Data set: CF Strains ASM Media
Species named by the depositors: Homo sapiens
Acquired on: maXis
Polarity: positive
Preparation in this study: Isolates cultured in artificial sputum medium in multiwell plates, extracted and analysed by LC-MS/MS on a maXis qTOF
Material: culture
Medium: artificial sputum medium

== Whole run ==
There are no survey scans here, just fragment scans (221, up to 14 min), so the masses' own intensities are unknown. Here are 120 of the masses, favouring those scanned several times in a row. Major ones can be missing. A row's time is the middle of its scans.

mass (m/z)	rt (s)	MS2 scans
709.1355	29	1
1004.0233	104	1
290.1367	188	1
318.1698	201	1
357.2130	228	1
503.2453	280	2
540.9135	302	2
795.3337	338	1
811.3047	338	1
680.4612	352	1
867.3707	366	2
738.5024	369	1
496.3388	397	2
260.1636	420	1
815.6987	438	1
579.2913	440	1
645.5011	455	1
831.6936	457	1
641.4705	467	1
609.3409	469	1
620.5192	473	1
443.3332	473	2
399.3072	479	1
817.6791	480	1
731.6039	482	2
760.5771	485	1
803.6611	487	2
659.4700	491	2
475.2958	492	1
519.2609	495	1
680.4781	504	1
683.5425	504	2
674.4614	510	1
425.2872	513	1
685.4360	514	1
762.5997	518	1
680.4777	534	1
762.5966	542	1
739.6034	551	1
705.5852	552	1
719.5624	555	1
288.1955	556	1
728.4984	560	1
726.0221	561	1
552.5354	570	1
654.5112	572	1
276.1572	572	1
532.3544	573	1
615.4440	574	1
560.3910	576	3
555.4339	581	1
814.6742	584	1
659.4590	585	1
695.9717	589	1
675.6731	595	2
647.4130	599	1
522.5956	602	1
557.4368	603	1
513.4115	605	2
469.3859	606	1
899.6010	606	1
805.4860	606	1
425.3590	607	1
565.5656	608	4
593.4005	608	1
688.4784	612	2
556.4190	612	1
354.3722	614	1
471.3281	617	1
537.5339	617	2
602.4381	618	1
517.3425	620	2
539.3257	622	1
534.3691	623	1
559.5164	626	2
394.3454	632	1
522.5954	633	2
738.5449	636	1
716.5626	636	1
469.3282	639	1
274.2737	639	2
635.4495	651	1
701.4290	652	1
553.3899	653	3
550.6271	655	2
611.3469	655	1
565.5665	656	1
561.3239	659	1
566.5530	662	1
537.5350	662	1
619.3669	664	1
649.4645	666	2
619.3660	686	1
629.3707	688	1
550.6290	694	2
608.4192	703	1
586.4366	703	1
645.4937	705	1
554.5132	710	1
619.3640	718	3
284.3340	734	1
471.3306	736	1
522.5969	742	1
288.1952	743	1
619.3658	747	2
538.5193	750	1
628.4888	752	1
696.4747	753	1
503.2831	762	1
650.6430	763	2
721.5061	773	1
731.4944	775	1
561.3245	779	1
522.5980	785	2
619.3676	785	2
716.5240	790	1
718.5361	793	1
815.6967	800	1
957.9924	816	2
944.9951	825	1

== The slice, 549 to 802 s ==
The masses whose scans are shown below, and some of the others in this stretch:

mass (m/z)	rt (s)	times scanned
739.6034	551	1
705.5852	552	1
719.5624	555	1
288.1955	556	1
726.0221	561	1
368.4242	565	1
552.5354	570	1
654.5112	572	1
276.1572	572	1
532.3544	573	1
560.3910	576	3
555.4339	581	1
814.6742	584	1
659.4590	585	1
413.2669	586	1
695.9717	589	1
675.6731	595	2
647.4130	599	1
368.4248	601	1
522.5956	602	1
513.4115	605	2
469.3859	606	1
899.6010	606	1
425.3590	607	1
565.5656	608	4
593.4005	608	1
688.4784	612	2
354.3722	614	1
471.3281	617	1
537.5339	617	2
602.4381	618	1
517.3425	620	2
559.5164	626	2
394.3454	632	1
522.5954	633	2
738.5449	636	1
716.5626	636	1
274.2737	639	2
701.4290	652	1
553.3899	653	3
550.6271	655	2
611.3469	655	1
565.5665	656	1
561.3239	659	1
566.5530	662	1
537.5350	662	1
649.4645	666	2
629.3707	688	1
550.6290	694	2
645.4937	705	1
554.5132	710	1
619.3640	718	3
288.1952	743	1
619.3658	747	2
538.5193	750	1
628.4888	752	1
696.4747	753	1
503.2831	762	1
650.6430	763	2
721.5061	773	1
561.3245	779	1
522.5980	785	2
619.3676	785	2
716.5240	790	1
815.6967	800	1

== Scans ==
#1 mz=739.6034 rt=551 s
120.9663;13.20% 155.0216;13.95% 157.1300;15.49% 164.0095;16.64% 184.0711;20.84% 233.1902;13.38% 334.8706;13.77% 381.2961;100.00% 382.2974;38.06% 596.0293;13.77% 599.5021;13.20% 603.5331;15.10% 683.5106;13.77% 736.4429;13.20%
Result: Ion formula probably C42H84NaO8+. This scan alone may not settle the call.

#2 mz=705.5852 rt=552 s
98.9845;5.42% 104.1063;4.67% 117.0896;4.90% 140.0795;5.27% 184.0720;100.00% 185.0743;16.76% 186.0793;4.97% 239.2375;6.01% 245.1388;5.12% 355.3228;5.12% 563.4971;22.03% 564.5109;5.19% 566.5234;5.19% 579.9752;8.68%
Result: A weak lead: SM 34:0;O2, C39H81N2O6P, [M+H]+.
Peaks:
  98.9845 H4O4P+
  104.1063 C5H14NO+
  184.0720 C5H15NO4P+
  239.2375 C16H31O+
  564.5109 C32H71NO4P+

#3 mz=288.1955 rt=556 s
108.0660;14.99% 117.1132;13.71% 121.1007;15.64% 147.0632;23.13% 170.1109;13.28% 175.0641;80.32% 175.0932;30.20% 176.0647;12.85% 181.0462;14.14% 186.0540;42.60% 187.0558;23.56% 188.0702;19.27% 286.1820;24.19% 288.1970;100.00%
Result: Ion formula probably C18H26NO2+. Some main peaks are unassigned, so the spectrum may be mixed.

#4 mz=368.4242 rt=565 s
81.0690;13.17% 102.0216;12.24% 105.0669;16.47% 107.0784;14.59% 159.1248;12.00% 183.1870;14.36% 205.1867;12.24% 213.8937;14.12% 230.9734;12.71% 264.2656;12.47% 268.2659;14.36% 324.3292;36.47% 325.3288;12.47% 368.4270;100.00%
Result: Ion formula probably C25H54N+. This scan alone may not settle the call. Some main peaks are unassigned, so the spectrum may be mixed.

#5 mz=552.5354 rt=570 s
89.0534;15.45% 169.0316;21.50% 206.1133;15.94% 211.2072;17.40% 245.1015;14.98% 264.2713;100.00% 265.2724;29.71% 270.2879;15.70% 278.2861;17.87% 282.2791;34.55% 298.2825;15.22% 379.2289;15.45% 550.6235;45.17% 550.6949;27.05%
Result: Level 3: Cer 18:1;O2/17:0 | C35H69NO3 | [M+H]+.
Peaks:
  211.2072 C14H27O+
  278.2861 C19H36N+
  282.2791 C18H36NO+

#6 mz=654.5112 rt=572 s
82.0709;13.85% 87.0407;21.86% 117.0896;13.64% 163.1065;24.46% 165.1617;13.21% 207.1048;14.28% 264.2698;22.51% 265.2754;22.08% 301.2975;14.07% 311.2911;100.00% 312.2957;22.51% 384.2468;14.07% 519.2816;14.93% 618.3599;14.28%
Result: Ion formula probably C34H72NO10+. This scan alone may not settle the call. Some main peaks are unassigned, so the spectrum may be mixed.

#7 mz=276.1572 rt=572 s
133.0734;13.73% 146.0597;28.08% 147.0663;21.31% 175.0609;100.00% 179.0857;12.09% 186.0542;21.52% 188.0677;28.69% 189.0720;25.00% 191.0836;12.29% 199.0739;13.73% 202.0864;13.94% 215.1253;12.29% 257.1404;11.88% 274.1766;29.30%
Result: Ion formula C16H22NO3+; adduct and structure open. This scan alone may not settle the call. Some main peaks are unassigned, so the spectrum may be mixed.

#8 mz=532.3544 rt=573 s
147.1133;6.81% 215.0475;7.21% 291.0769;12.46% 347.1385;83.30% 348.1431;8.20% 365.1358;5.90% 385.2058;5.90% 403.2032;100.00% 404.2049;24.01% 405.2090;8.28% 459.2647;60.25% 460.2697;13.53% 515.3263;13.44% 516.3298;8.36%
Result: Ion formula probably C33H46N3O3+. This scan alone may not settle the call.
Peaks:
  147.1133 C6H15N2O2+
  291.0769 C17H11N2O3+
  347.1385 C21H19N2O3+
  403.2032 C25H27N2O3+
  459.2647 C29H35N2O3+ loss of C4H11N
  515.3263 C33H43N2O3+ loss of NH3

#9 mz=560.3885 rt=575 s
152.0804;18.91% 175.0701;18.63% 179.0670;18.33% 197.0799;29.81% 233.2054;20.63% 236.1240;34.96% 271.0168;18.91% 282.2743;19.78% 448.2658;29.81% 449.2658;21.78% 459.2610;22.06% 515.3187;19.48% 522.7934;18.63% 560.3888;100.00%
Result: Ion formula probably C31H55NNaO6+. This scan alone may not settle the call.

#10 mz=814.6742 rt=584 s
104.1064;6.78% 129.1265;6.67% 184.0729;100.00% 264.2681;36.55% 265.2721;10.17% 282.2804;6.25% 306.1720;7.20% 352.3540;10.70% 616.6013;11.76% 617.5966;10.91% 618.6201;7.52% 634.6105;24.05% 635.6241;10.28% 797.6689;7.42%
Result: Mass differences fit C6H12O6 to 634.6105. Fragments with one fitting formula: 104.1064 C5H14NO+.

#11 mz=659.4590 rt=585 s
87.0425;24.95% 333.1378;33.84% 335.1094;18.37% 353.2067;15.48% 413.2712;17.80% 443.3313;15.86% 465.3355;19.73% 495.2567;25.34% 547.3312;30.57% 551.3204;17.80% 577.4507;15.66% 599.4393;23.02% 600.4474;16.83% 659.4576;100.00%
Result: Ion C36H64N2NaO7+, likely [M+Na]+ of C36H64N2O7; structure open. This scan alone may not settle the call.
Peaks:
  443.3313 C23H48NaO6+
  547.3312 C28H48N2NaO7+
  599.4393 C34H60N2NaO5+ loss of C2H4O2
  659.4576 C36H64N2NaO7+ precursor

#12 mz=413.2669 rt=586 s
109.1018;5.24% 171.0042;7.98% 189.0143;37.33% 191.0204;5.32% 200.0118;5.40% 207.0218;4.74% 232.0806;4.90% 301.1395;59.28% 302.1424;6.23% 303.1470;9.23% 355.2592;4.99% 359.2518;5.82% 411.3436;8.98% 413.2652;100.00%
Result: [M+Na]+ of C24H38O4; a weak lead is Dioctyl Phthalate, CCCCCCCCOC(=O)c1ccccc1C(=O)OCCCCCCCC or something close to it. Class: Benzene and substituted derivatives.
Peaks:
  109.1018 C8H13+
  189.0143 C8H6NaO4+
  301.1395 C16H22NaO4+
  355.2592 C22H36NaO2+ loss of C2H2O2
  413.2652 C24H38NaO4+ precursor
Ranked candidates for C24H38O4 [M+Na]+:
  Dioctyl Phthalate, CCCCCCCCOC(=O)c1ccccc1C(=O)OCCCCCCCC, p=0.34
  Diisooctyl phthalate, CC(C)CCCCCOC(=O)c1ccccc1C(=O)OCCCCCC(C)C, p=0.25
  CCCCCCC(C)OC(=O)c1ccccc1C(=O)OC(C)CCCCCC, p=0.04
  none of these, p=0.37

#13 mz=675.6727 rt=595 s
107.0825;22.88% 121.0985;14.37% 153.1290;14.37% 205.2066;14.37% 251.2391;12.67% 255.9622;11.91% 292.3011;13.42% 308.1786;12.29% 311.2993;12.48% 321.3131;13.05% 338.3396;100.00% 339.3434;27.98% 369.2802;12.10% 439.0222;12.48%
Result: Ion formula probably C44H87N2O2+. This scan alone may not settle the call.

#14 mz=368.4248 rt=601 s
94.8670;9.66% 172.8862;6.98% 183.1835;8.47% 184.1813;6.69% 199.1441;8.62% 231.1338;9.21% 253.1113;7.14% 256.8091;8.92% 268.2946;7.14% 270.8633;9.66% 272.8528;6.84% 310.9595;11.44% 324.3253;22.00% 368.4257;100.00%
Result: Ion formula probably C25H54N+. This scan alone may not settle the call.

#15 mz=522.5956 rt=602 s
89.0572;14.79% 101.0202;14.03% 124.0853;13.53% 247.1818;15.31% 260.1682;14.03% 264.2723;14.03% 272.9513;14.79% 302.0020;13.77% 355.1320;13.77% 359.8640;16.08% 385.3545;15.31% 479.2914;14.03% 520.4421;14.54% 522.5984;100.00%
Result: Ion formula probably C36H76N+. This scan alone may not settle the call. Some main peaks are unassigned, so the spectrum may be mixed.

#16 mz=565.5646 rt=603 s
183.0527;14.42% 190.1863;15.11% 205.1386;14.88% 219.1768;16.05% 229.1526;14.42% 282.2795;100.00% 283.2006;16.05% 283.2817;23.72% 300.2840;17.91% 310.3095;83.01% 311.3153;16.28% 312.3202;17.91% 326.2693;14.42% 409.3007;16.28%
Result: Ion formula C36H73N2O2+; adduct and structure open. This scan alone may not settle the call. Some main peaks are unassigned, so the spectrum may be mixed.

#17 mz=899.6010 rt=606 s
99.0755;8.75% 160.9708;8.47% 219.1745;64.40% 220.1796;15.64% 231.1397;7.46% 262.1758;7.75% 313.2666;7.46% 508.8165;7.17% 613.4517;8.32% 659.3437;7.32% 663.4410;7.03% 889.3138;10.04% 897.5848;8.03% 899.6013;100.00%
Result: Ion formula probably C56H83O9+. Another ion of the same compound would help confirm this.
Peaks:
  160.9708 C4HO7+
  219.1745 C15H23O+
  231.1397 C15H19O2+
  613.4517 C38H61O6+
  663.4410 C45H59O4+
  899.6013 C56H83O9+ precursor

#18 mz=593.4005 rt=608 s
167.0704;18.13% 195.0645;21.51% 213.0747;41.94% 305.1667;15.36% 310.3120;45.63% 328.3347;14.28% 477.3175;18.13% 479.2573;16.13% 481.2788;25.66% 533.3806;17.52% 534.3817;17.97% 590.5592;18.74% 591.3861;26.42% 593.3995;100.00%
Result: Ion formula C32H58NaO8+; adduct and structure open. This scan alone may not settle the call.

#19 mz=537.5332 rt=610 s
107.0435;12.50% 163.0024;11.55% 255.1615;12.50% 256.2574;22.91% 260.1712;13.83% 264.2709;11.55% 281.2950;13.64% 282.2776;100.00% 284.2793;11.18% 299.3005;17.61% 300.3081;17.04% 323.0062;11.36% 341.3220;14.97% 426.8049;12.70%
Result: Ion formula probably C34H69N2O2+. This scan alone may not settle the call.

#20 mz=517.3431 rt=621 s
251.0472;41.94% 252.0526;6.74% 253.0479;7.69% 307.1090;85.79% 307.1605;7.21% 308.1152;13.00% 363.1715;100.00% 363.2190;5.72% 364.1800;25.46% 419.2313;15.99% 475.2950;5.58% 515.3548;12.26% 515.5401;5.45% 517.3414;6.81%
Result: Ion C31H50O4P+, likely [M+H]+ of C31H49O4P; structure open. Class: Organic phosphoric acids and derivatives.
Peaks:
  307.1090 C16H20O4P+
  363.1715 C20H28O4P+
  419.2313 C24H36O4P+ loss of C7H14
  475.2950 C28H44O4P+ loss of C3H6
  517.3414 C31H50O4P+ precursor
Ranked candidates for C31H49O4P [M+H]+:
  CC(C)OP(=O)(Oc1ccc(C(C)(C)C)cc1C(C)(C)C)Oc1ccc(C(C)(C)C)cc1C(C)(C)C (in silico), p=0.14
  CCCOP(=O)(Oc1ccc(C(C)(C)C)cc1C(C)(C)C)Oc1ccc(C(C)(C)C)cc1C(C)(C)C (in silico), p=0.06
  none of these, p=0.80

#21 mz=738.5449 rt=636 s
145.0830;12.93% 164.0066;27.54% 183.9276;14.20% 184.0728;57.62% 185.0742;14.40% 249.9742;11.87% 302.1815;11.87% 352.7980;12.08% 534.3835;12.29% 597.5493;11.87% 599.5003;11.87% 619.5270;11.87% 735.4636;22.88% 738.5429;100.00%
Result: [M+H]+ of PC O-34:5, C42H76NO7P (rule-based lipid annotation).
Peaks:
  184.0728 C5H15NO4P+
  738.5429 C42H77NO7P+ precursor

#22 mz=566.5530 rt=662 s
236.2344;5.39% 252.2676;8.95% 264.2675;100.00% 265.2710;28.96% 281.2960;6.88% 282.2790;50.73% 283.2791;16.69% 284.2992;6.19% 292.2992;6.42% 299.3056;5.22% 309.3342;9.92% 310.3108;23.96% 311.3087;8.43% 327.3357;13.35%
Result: Fragments are those of a ceramide. Mass fits Cer 18:1;O2/18:0, C36H71NO3, as [M+H]+.
Peaks:
  252.2676 C17H34N+
  264.2675 C18H34N+
  282.2790 C18H36NO+
  292.2992 C20H38N+
  310.3108 C20H40NO+

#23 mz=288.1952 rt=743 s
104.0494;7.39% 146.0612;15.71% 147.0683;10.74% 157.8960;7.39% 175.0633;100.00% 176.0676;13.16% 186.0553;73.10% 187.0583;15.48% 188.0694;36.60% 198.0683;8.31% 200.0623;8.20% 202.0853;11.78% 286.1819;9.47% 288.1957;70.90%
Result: Ion formula C18H26NO2+; adduct and structure open. Class: Quinolines and derivatives.
Peaks:
  104.0494 C7H6N+
  146.0612 C9H8NO+
  188.0694 C11H10NO2+
  202.0853 C12H12NO2+ loss of C6H14
  288.1957 C18H26NO2+ precursor

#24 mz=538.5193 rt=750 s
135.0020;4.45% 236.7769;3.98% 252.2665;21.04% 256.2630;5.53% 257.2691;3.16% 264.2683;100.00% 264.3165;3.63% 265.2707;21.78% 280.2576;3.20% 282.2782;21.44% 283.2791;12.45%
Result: Cer 18:1;O2/16:0, C34H67NO3, [M+H]+; ceramide by its class-specific fragments.
Peaks:
  252.2665 C17H34N+
  256.2630 C16H34NO+
  264.2683 C18H34N+
  282.2782 C18H36NO+

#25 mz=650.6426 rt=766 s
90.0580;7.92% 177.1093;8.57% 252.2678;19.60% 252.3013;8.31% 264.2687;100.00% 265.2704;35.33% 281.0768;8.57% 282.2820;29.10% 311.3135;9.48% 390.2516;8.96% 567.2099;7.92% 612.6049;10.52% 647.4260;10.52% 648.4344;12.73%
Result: ceramide; Cer 18:1;O2/24:0; C42H83NO3; [M+H]+.
Peaks:
  252.2678 C17H34N+
  264.2687 C18H34N+

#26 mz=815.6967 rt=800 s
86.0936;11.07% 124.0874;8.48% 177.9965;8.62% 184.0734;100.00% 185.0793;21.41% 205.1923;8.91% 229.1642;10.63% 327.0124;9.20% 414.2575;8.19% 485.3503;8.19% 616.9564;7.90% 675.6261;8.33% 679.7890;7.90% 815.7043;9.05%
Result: Level 3: SM 42:1;O2 | C47H95N2O6P | [M+H]+.
Peaks:
  184.0734 C5H15NO4P+
  205.1923 C10H25N2O2+
  815.7043 C47H96N2O6P+ precursor

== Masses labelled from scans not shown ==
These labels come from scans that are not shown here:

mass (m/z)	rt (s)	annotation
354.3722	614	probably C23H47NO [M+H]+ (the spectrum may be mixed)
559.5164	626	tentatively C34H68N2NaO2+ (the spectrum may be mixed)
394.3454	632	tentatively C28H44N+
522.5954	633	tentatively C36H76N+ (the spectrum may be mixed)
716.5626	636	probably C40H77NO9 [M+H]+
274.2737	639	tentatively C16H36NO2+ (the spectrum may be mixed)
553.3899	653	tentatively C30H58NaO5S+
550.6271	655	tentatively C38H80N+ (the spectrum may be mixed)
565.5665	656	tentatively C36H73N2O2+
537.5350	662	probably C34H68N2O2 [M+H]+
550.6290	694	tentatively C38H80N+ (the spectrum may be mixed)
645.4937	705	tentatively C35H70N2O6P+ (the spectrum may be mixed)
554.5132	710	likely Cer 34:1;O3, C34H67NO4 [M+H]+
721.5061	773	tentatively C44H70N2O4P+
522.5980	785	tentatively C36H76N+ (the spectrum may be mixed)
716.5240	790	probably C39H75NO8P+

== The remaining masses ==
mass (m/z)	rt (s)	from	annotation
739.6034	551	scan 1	tentatively C42H84NaO8+
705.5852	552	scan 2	tentatively SM 34:0;O2, C39H81N2O6P [M+H]+
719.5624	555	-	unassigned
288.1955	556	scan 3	tentatively C18H26NO2+ (the spectrum may be mixed)
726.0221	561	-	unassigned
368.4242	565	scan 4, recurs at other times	tentatively C25H54N+ (the spectrum may be mixed) (perhaps background, or a peak's tail)
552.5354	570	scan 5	Cer 18:1;O2/17:0, C35H69NO3 [M+H]+
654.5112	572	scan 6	tentatively C34H72NO10+ (the spectrum may be mixed)
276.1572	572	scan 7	probably C16H22NO3+ (the spectrum may be mixed)
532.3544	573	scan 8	tentatively C33H46N3O3+
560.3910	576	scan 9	tentatively C31H55NNaO6+
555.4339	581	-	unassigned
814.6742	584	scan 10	unassigned
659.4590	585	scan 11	probably C36H64N2O7 [M+Na]+
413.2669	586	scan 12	tentatively Dioctyl Phthalate or an isomer, C24H38O4 [M+Na]+, usually a lab contaminant
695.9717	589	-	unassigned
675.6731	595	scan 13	tentatively C44H87N2O2+
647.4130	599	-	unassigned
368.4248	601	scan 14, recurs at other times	tentatively C25H54N+ (perhaps background, or a peak's tail)
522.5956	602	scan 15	tentatively C36H76N+ (the spectrum may be mixed)
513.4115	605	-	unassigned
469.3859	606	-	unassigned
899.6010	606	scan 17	tentatively C56H83O9+
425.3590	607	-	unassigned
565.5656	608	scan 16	probably C36H73N2O2+ (the spectrum may be mixed)
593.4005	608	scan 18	probably C32H58NaO8+
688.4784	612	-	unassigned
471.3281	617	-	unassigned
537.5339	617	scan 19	tentatively C34H69N2O2+
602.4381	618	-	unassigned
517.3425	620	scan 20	probably C31H49O4P [M+H]+
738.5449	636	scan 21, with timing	PC O-34:5, C42H76NO7P [M+H]+, though it may just be [M+Na]+ of the molecule that gives 716.5626 (C40H77NO9)
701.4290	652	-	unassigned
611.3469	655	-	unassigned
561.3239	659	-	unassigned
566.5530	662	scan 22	Cer 18:1;O2/18:0, C36H71NO3 [M+H]+
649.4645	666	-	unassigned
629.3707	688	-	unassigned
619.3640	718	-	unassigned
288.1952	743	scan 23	C18H26NO2+
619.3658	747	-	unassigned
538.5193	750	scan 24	Cer 18:1;O2/16:0, C34H67NO3 [M+H]+
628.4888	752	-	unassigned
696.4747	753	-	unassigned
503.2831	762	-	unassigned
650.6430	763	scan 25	Cer 18:1;O2/24:0, C42H83NO3 [M+H]+
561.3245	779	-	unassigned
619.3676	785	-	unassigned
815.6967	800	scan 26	SM 42:1;O2, C47H95N2O6P [M+H]+